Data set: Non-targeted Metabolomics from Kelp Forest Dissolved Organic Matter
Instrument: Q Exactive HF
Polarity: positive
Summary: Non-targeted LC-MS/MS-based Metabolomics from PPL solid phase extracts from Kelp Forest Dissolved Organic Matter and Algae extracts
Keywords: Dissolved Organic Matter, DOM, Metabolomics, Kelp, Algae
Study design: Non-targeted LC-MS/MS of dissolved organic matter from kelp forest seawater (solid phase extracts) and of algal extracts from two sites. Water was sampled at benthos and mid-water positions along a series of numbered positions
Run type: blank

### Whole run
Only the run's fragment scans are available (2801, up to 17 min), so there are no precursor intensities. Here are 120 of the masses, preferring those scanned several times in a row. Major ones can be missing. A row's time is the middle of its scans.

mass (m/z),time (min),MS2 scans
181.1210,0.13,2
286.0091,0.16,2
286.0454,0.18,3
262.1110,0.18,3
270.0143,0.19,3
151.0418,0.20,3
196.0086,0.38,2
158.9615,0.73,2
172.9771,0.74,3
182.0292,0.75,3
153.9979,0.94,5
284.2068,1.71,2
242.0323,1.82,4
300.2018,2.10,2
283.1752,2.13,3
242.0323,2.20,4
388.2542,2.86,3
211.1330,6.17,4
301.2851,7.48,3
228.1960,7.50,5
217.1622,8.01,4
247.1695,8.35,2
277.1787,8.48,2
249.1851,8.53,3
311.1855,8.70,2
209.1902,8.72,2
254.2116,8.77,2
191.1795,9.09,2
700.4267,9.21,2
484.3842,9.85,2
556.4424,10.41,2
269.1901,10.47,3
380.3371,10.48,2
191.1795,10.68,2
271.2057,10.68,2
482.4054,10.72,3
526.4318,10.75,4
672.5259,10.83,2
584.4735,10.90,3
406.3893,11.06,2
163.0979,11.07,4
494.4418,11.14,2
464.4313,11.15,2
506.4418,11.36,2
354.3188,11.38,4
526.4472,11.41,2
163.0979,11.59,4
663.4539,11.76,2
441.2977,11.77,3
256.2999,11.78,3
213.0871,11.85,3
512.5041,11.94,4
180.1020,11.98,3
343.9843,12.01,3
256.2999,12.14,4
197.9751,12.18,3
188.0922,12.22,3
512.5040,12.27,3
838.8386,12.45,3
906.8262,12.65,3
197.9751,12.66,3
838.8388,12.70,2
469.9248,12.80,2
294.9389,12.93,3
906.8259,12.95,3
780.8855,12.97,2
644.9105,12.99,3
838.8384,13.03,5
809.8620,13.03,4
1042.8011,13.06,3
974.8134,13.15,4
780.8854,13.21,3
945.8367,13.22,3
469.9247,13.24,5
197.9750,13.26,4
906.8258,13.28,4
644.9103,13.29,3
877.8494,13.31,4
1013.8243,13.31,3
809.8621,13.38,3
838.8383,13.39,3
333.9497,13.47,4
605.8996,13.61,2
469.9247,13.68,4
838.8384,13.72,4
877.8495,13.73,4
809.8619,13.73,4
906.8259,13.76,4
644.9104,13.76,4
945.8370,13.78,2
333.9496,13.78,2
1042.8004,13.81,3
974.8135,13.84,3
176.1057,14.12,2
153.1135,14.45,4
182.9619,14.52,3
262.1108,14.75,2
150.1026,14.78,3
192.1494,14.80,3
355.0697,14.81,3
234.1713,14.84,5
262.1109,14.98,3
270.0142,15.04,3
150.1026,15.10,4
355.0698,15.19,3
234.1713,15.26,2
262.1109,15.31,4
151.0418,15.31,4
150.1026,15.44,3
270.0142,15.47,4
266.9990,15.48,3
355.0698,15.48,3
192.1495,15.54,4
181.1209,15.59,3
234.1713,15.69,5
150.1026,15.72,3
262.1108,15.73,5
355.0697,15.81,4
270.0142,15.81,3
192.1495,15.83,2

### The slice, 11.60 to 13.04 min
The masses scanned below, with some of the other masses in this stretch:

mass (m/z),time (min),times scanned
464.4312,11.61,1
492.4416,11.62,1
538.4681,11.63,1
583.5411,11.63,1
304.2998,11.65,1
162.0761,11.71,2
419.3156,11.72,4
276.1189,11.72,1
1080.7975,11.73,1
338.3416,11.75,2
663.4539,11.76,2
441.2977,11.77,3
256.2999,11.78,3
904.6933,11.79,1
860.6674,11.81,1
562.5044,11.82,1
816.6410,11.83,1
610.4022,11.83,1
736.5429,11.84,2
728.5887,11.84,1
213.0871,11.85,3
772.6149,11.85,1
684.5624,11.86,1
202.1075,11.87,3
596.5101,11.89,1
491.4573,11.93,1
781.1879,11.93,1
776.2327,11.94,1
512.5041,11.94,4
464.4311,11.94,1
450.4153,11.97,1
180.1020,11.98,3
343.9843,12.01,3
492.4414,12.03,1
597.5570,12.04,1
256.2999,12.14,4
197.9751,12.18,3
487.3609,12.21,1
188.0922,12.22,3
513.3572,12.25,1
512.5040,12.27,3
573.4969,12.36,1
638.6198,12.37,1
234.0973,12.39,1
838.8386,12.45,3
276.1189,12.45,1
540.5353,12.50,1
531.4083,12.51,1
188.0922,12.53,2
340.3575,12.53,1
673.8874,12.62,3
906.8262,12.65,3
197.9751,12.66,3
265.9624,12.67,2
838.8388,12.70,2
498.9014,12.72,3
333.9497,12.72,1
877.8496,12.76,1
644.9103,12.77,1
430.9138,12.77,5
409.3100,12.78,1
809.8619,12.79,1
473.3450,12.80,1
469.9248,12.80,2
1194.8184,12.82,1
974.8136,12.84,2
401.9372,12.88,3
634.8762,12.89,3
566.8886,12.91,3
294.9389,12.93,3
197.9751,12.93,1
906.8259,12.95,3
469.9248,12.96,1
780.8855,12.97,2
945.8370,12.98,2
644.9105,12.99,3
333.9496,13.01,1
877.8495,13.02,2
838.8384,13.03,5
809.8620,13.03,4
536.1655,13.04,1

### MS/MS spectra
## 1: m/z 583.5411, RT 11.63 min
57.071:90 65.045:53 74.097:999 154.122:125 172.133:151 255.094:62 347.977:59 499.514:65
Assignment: Formula candidates: C35H71N2O4+ 0.75. Top candidate: [M+H]+ of C35H70N2O4. Under C35H71N2O4+: assigned product ions: 172.133 C9H18NO2+, 154.122 C9H16NO+, 74.097 C4H12N+, 57.071 C4H9+.

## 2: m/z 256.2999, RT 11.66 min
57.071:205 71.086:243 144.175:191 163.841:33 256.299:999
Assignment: Ion formula C17H38N+; adduct and structure open. Likely class: Organonitrogen compounds.
Annotated peaks:
  256.299 C17H38N+ precursor
  144.175 C9H22N+ (C8H16 lost)
  71.086 C5H11+ (C12H27N lost)
  57.071 C4H9+ (C13H29N lost)

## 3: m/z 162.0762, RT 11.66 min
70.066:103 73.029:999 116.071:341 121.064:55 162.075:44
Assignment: Ion formula C6H12NO4+; adduct and structure open.
Annotated peaks:
  162.075 C6H12NO4+ precursor
  116.071 C5H10NO2+ (CH2O2 lost)
  73.029 C3H5O2+ (C3H7NO2 lost)
  70.066 C4H8N+ (C2H4O4 lost)

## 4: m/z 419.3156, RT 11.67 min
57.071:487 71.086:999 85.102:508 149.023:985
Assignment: C26H43O4+; most likely C26H42O4 as [M+H]+. No structure assigned. Likely class: Benzene and substituted derivatives.
Annotated peaks:
  149.023 C8H5O3+
  85.102 C6H13+
  71.086 C5H11+
  57.071 C4H9+

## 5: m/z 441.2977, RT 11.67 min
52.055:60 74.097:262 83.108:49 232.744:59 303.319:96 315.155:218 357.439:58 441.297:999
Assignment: Ion formula C26H42NaO4+; adduct and structure open. This scan alone may not settle the call.

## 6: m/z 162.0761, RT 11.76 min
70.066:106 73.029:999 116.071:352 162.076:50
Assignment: Ion formula C6H12NO4+; adduct and structure open.
Annotated peaks:
  162.076 C6H12NO4+ precursor
  116.071 C5H10NO2+ (CH2O2 lost)
  73.029 C3H5O2+ (C3H7NO2 lost)
  70.066 C4H8N+ (C2H4O4 lost)

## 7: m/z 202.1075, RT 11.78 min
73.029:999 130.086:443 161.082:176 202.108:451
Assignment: Ion formula C9H16NO4+; adduct and structure open. Likely class: Carboxylic acids and derivatives.
Annotated peaks:
  202.108 C9H16NO4+ precursor
  161.082 C7H13O4+ (C2H3N lost)
  130.086 C6H12NO2+ (C3H4O2 lost)
  73.029 C3H5O2+ (C6H11NO2 lost)

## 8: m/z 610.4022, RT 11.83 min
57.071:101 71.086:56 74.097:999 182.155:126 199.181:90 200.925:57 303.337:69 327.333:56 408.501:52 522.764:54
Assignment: By mass alone: 74.097 C4H12N+, 71.086 C5H11+.

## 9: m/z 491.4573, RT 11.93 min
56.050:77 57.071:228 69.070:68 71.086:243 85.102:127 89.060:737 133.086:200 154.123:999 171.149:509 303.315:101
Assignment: By mass alone: 171.149 C9H19N2O+, 154.123 C9H16NO+, 133.086 C6H13O3+, 89.060 C4H9O2+, 85.102 C6H13+, 69.070 C5H9+, 57.071 C4H9+.

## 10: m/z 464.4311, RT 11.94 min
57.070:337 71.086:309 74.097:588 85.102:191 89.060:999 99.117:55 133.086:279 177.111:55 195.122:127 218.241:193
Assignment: Ion formula C26H58NO5+; adduct and structure open. Likely class: Organooxygen compounds.
Annotated peaks:
  99.117 C7H15+
  85.102 C6H13+
  71.086 C5H11+
  57.070 C4H9+

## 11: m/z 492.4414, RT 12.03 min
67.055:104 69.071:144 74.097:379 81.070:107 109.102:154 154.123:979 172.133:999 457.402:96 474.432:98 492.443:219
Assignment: Ion formula probably C31H58NO3+.
Annotated peaks:
  492.443 C31H58NO3+ precursor
  474.432 C31H56NO2+ (H2O lost)
  172.133 C9H18NO2+
  154.123 C9H16NO+
  109.102 C8H13+
  81.070 C6H9+
  74.097 C4H12N+
  69.071 C5H9+
  67.055 C5H7+

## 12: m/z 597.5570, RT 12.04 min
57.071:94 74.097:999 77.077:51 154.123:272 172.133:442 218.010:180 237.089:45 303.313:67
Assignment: Formula candidates: C36H73N2O4+ 0.77. Top candidate: [M+H]+ of C36H72N2O4. Under C36H73N2O4+: fragments: 172.133 C9H18NO2+, 154.123 C9H16NO+, 74.097 C4H12N+, 57.071 C4H9+.

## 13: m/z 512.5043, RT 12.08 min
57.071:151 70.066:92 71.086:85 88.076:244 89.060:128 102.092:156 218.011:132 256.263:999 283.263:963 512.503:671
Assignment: Ion formula C32H66NO3+; adduct and structure open.
Annotated peaks:
  512.503 C32H66NO3+ precursor
  283.263 C18H35O2+
  256.263 C16H34NO+
  102.092 C5H12NO+
  88.076 C4H10NO+
  71.086 C5H11+
  70.066 C4H8N+
  57.071 C4H9+

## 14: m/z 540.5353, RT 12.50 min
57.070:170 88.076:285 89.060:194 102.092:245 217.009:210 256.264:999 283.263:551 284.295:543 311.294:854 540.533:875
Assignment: By mass alone: 102.092 C5H12NO+, 89.060 C4H9O2+, 88.076 C4H10NO+, 57.070 C4H9+.

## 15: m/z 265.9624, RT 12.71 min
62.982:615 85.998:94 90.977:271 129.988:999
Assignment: Reads as inorganic or metal-containing ion.

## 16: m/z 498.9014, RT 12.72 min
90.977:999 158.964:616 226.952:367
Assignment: Reads as salt cluster ion.

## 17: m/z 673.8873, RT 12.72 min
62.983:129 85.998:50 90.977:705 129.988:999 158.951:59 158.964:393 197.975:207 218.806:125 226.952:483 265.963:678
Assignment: Reads as inorganic or metal-containing ion.

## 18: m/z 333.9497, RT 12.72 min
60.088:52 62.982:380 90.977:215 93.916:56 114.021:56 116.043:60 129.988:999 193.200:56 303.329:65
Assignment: Reads as inorganic or metal-containing ion.

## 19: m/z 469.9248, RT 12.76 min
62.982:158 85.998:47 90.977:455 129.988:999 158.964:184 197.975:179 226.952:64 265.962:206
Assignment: Reads as inorganic or metal-containing ion.

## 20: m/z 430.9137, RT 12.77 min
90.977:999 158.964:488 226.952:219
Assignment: Reads as salt cluster ion.

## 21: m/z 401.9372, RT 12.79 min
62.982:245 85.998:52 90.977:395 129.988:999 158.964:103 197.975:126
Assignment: Reads as inorganic or metal-containing ion.

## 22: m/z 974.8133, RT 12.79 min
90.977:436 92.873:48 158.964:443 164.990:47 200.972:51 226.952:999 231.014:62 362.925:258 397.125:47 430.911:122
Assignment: Reads as salt cluster ion.

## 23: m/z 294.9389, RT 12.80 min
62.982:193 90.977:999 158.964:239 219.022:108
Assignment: Reads as salt cluster ion.

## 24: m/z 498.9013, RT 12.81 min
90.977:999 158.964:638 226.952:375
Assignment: Reads as salt cluster ion.

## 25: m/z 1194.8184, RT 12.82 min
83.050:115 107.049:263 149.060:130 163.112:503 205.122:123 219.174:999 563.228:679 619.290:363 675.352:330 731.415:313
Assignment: Likely Antioxidant 1010, CC(C)(C)c1cc(CCC(=O)OCC(COC(=O)CCc2cc(C(C)(C)C)c(O)c(C(C)(C)C)c2)(COC(=O)CCc2cc(C(C)(C)C)c(O)c(C(C)(C)C)c2)COC(=O)CCc2cc(C(C)(C)C)c(O)c(C(C)(C)C)c2)cc(C(C)(C)C)c1O (C73H108O12, [M+NH4]+).
Chance of each structure for C73H108O12 [M+NH4]+:
  Antioxidant 1010, CC(C)(C)c1cc(CCC(=O)OCC(COC(=O)CCc2cc(C(C)(C)C)c(O)c(C(C)(C)C)c2)(COC(=O)CCc2cc(C(C)(C)C)c(O)c(C(C)(C)C)c2)COC(=O)CCc2cc(C(C)(C)C)c(O)c(C(C)(C)C)c2)cc(C(C)(C)C)c1O: 85%
  not listed: 15%
Annotated peaks:
  731.415 C44H59O9+
  675.352 C40H51O9+
  219.174 C15H23O+ (piece *Cc1cc(C(C)(C)C)c(O)c(C(C)(C)C)c1)
  205.122 C13H17O2+
  163.112 C11H15O+
  149.060 C9H9O2+
  107.049 C7H7O+ hydroxybenzyl
  83.050 C5H7O+

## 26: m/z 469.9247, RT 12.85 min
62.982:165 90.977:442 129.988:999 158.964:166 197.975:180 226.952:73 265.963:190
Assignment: Reads as inorganic or metal-containing ion.

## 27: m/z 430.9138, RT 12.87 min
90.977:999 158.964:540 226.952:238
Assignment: Reads as salt cluster ion.

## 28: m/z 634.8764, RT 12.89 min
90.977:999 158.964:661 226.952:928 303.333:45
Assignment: Reads as salt cluster ion.

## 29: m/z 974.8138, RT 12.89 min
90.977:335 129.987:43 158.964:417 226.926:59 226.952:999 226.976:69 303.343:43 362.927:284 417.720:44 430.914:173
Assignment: Reads as salt cluster ion.

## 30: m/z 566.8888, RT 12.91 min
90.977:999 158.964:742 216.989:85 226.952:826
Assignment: Reads as salt cluster ion.

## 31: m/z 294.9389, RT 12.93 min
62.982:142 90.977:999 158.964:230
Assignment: Reads as salt cluster ion.

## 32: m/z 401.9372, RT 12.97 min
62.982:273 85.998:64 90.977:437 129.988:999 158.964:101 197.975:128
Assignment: Reads as inorganic or metal-containing ion.

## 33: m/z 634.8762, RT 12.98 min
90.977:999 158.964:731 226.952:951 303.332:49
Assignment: Reads as salt cluster ion.

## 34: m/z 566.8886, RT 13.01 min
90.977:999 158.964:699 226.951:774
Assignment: Reads as salt cluster ion.

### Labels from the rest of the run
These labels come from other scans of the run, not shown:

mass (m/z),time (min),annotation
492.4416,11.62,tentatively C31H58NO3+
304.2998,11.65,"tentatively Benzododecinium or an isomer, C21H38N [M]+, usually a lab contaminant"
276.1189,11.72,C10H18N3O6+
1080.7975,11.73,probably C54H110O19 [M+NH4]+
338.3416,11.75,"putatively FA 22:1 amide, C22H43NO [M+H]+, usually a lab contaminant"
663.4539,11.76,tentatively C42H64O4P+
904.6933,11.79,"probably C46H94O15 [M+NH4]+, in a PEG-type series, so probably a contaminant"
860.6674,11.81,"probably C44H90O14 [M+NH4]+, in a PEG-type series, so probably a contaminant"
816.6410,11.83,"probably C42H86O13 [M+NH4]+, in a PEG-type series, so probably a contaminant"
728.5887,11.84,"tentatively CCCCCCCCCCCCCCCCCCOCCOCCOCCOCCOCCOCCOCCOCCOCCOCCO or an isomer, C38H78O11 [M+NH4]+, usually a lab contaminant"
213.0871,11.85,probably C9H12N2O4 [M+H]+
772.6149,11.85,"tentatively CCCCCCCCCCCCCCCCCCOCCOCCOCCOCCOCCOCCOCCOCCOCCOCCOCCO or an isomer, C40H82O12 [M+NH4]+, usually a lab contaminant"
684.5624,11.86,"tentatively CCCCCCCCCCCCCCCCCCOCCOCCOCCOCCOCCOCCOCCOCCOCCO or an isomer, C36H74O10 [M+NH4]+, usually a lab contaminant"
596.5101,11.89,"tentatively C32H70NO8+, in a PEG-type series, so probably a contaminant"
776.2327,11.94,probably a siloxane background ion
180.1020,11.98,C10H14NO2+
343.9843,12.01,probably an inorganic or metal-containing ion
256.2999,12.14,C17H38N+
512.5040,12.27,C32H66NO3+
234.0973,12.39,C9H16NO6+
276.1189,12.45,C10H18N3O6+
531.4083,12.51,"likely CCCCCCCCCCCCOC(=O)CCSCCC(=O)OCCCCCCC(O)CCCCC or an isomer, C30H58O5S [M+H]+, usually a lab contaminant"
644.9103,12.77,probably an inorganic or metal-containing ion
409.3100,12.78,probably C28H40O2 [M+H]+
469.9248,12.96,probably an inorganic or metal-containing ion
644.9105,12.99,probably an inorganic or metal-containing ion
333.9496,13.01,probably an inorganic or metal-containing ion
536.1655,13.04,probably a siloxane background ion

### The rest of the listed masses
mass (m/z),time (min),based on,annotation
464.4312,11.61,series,"likely an ethoxylated polymer, one of a series with steps of C2H4O"
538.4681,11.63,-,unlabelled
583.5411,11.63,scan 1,unlabelled
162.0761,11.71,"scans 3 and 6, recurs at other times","C6H12NO4+ (perhaps background, or a peak's tail)"
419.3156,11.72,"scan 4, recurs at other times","probably C26H42O4 [M+H]+ (perhaps background, or a peak's tail)"
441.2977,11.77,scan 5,probably C26H42NaO4+
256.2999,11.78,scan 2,C17H38N+
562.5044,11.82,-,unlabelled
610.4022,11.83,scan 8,unlabelled
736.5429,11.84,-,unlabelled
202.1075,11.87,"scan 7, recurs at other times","C9H16NO4+ (perhaps background, or a peak's tail)"
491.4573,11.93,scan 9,unlabelled
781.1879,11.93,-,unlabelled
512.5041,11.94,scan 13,C32H66NO3+
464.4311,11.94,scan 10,"C26H58NO5+, in a PEG-type series, so probably a contaminant"
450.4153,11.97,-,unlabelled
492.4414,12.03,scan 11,tentatively C31H58NO3+
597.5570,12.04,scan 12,unlabelled
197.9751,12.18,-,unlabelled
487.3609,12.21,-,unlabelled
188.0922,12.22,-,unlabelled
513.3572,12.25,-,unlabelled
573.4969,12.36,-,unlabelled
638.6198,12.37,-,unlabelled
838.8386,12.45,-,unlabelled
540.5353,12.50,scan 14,unlabelled
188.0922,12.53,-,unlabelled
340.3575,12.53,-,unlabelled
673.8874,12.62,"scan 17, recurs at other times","probably an inorganic or metal-containing ion (perhaps background, or a peak's tail)"
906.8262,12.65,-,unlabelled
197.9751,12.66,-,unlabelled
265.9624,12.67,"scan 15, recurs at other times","probably an inorganic or metal-containing ion (perhaps background, or a peak's tail)"
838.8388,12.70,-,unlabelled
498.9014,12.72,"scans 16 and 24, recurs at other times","probably a salt cluster ion (perhaps background, or a peak's tail)"
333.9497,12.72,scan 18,probably an inorganic or metal-containing ion
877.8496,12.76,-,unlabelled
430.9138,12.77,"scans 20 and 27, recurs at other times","probably a salt cluster ion (perhaps background, or a peak's tail)"
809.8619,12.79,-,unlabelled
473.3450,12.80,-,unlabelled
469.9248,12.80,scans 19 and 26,probably an inorganic or metal-containing ion
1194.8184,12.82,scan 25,"likely Antioxidant 1010, C73H108O12 [M+NH4]+, usually a lab contaminant"
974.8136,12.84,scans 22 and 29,probably a salt cluster ion
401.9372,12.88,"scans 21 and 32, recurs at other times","probably an inorganic or metal-containing ion (perhaps background, or a peak's tail)"
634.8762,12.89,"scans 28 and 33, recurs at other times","probably a salt cluster ion (perhaps background, or a peak's tail)"
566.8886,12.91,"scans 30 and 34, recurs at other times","probably a salt cluster ion (perhaps background, or a peak's tail)"
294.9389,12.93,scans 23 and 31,probably a salt cluster ion
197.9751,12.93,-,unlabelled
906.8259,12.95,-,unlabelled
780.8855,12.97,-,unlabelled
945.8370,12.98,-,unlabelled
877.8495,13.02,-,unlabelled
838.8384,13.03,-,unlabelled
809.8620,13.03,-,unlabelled